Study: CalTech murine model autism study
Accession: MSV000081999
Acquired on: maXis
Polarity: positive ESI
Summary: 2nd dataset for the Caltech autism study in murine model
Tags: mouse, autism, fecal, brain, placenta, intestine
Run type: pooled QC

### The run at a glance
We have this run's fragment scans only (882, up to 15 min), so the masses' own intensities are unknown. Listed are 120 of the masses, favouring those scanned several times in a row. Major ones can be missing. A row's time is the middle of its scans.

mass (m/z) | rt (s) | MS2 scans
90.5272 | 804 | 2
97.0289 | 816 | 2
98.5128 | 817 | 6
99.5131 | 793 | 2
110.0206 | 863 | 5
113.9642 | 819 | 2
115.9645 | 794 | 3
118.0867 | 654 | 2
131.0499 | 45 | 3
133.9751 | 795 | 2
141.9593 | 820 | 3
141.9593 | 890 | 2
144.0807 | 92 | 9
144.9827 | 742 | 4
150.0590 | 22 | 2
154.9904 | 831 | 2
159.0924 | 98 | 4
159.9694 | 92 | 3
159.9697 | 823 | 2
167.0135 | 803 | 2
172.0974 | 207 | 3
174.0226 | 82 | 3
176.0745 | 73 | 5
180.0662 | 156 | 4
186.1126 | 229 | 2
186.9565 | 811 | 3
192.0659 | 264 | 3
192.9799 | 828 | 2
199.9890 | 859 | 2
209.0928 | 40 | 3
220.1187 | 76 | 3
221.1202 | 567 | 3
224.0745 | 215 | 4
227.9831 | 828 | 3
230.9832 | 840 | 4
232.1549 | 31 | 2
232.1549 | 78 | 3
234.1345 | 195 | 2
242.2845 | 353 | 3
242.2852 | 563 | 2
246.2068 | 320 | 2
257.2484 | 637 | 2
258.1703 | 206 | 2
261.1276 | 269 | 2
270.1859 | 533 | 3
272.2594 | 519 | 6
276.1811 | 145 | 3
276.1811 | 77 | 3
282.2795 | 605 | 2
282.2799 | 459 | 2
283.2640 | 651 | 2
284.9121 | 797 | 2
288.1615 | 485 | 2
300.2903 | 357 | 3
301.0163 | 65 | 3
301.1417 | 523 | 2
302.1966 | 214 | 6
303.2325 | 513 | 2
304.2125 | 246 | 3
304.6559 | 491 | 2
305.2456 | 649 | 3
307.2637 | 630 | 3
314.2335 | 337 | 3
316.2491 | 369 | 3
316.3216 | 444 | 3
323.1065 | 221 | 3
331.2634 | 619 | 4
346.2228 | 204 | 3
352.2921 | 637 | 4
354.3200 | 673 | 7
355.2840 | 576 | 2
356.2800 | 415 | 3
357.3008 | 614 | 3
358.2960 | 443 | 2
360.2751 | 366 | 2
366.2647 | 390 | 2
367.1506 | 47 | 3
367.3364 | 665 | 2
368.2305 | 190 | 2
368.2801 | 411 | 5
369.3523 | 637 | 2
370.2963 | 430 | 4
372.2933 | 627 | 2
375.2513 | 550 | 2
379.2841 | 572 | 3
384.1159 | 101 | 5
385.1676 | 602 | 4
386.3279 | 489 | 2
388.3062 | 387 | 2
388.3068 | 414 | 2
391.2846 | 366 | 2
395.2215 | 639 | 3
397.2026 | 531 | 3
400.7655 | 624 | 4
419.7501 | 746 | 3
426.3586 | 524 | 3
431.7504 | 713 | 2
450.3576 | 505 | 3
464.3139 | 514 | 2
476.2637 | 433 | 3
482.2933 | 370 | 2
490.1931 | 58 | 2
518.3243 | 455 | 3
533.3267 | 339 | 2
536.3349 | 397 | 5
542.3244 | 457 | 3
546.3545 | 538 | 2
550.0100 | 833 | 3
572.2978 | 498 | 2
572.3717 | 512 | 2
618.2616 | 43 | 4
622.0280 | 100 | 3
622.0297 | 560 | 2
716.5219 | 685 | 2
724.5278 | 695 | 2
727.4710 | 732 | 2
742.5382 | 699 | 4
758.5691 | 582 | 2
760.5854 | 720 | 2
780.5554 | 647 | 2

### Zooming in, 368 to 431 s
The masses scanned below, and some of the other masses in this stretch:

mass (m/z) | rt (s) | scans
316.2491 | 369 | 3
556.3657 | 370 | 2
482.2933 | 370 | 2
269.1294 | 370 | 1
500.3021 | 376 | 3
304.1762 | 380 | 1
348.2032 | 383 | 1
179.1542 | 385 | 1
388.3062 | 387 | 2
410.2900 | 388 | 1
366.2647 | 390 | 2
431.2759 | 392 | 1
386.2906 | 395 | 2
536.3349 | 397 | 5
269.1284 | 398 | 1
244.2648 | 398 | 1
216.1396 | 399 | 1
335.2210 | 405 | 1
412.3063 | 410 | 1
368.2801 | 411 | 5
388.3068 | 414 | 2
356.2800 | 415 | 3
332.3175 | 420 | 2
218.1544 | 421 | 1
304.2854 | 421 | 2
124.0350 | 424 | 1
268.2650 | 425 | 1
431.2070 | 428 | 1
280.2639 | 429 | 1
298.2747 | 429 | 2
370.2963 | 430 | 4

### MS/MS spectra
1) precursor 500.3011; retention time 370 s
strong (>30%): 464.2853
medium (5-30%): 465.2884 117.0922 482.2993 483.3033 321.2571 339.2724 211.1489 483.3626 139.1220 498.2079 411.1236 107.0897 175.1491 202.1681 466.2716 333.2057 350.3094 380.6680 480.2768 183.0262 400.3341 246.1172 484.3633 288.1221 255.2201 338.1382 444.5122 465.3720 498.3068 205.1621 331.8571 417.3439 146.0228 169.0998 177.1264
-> Best ion formula, uncertain: C29H42NO6+.

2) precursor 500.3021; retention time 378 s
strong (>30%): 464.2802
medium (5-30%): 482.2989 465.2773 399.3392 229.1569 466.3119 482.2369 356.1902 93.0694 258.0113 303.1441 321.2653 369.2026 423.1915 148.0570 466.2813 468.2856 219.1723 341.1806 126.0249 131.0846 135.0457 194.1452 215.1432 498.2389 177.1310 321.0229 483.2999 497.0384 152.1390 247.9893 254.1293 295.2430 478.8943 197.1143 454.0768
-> Best ion formula, uncertain: C29H42NO6+. Estimated probability 0.76.
Fragment ions: m/z 93.0694 C7H9+; m/z 215.1432 C15H19O+; m/z 295.2430 C22H31+; m/z 464.2802 C29H38NO4+

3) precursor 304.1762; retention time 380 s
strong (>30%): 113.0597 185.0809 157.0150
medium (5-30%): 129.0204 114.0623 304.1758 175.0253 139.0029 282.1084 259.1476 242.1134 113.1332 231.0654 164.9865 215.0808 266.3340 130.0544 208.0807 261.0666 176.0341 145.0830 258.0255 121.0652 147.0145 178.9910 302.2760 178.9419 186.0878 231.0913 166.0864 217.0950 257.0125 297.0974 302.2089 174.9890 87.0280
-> Best ion formula, uncertain: C14H26NO6+. Estimated probability 0.55.
Fragment ions: m/z 113.0597 C6H9O2+; m/z 113.1332 C8H17+; m/z 121.0652 C8H9O+; m/z 166.0864 C9H12NO2+; m/z 175.0253 C6H7O6+; m/z 185.0809 C9H13O4+; m/z 304.1758 C14H26NO6+ precursor

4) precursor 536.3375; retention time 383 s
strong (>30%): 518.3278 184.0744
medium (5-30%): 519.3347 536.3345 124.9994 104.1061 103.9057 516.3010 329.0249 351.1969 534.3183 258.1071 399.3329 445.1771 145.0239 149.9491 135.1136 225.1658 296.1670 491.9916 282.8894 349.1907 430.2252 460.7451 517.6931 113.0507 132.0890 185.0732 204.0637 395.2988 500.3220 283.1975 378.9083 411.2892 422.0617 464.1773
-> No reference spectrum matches. No formula scored well. Precursor loses H2O to 518.3278. Low-mass fragments fit 135.1136 C5H15N2O2+.

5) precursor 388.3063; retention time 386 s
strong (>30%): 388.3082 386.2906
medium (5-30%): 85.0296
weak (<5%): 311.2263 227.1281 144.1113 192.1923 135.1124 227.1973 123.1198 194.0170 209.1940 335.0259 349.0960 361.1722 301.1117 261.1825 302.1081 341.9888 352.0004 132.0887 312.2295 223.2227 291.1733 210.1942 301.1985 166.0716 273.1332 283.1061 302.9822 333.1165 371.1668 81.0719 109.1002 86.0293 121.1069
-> Best ion formula, uncertain: C21H42NO5+.

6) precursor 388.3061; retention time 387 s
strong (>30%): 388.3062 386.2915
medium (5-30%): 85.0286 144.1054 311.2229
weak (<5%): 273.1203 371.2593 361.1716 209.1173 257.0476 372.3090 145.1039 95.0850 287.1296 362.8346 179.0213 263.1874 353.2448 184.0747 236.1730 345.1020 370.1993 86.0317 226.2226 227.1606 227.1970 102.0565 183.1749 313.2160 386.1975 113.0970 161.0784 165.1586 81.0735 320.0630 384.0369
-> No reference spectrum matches. Candidate ion formulas, none certain: C21H42NO5+, score 0.70. If C21H42NO5+: fragments: 311.2229 C18H31O4+, 85.0286 C4H5O2+.

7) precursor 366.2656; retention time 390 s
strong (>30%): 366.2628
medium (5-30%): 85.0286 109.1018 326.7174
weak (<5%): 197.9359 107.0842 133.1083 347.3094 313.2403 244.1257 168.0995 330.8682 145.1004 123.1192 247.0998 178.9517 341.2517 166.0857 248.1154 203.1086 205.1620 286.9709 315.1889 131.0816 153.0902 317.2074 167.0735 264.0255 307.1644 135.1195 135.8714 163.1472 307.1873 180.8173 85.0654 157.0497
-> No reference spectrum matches. No formula scored well. Low-mass fragments fit 131.0816 C5H11N2O2+, 109.1018 C8H13+, 85.0654 C5H9O+, 85.0286 C4H5O2+.

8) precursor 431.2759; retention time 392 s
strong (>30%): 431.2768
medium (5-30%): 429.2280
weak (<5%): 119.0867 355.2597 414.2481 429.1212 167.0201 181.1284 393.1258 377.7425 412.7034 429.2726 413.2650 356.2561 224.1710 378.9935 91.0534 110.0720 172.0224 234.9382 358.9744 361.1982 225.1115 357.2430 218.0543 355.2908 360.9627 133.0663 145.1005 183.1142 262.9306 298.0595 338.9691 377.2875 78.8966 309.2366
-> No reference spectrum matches. No formula scored well. Precursor loses H2O to 413.2650. Low-mass fragments fit 119.0867 C9H11+.

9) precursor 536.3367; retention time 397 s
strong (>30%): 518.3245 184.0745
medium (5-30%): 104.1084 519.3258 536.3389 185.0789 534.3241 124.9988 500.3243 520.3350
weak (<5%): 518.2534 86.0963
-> C26H51NO8P+; most likely C26H50NO8P as [M+H]+. No structure assigned. Estimated probability 0.80. Class: Glycerophospholipids.
Fragment ions: m/z 104.1084 C5H14NO+; m/z 184.0745 C5H15NO4P+; m/z 518.3245 C26H49NO7P+; m/z 536.3389 C26H51NO8P+ precursor

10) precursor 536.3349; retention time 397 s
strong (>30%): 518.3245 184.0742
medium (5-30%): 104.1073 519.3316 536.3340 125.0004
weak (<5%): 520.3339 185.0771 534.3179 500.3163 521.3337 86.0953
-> C26H51NO8P+; most likely C26H50NO8P as [M+H]+. No structure assigned. Estimated probability 0.81. Class: Glycerophospholipids.
Fragment ions: m/z 104.1073 C5H14NO+; m/z 125.0004 C2H6O4P+; m/z 184.0742 C5H15NO4P+; m/z 518.3245 C26H49NO7P+; m/z 536.3340 C26H51NO8P+ precursor

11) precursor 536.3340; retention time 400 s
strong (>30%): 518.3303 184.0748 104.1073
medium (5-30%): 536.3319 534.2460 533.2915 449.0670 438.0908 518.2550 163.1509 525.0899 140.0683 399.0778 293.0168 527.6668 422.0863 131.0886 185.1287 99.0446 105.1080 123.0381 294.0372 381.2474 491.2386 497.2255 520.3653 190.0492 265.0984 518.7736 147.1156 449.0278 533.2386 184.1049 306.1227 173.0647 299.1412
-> Best ion formula, uncertain: C26H51NO8P+. This scan alone may not settle the call.

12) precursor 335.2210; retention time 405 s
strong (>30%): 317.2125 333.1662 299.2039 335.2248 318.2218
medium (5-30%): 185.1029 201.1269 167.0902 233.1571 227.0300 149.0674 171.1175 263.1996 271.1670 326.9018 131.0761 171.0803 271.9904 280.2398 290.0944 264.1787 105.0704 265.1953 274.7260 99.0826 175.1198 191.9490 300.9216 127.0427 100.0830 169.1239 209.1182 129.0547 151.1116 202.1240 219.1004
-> Best ion formula, uncertain: C18H32NaO4+. This ion alone may not settle the call.

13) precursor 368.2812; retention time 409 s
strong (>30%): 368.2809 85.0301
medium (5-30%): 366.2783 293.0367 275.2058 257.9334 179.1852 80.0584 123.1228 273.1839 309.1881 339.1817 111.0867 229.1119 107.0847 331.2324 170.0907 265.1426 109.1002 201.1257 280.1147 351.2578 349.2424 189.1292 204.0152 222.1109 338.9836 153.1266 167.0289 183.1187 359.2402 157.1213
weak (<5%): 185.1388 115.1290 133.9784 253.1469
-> Best ion formula, uncertain: C21H38NO4+. This scan alone may not settle the call.

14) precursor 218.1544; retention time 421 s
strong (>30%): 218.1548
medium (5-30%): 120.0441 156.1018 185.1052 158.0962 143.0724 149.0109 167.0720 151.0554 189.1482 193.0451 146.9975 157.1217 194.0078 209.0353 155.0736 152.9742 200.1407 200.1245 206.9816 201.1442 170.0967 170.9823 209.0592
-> Best ion formula, uncertain: C14H20NO+.

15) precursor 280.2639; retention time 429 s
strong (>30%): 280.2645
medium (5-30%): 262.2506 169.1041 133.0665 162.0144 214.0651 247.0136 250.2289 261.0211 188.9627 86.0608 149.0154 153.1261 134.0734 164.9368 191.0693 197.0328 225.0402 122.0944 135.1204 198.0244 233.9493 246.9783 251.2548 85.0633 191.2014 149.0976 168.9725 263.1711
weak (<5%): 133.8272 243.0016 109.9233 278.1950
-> Best ion formula, uncertain: C18H34NO+.

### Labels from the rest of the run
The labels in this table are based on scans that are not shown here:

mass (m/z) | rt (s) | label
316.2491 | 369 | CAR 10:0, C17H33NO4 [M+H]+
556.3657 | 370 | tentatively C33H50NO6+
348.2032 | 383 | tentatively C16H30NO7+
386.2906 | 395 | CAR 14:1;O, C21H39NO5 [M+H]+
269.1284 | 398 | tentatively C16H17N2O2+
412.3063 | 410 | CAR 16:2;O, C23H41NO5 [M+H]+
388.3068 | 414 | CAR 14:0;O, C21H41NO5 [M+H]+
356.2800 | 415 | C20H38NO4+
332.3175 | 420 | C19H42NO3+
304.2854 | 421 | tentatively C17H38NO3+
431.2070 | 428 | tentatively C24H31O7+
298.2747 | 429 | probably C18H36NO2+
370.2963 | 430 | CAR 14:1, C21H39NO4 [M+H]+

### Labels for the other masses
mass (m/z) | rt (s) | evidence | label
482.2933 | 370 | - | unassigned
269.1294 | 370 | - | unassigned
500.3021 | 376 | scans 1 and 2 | tentatively C29H42NO6+
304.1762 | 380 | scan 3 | tentatively C14H26NO6+
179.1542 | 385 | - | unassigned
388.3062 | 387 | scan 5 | tentatively C21H42NO5+
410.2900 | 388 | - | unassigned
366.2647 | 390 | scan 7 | unassigned
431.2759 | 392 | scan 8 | unassigned
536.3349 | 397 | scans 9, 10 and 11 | probably C26H50NO8P [M+H]+
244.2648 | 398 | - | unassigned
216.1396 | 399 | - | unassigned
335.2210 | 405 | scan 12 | tentatively C18H32NaO4+
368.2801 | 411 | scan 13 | tentatively C21H38NO4+
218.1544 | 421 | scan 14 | tentatively C14H20NO+
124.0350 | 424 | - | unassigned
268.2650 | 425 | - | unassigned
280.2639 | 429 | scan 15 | tentatively C18H34NO+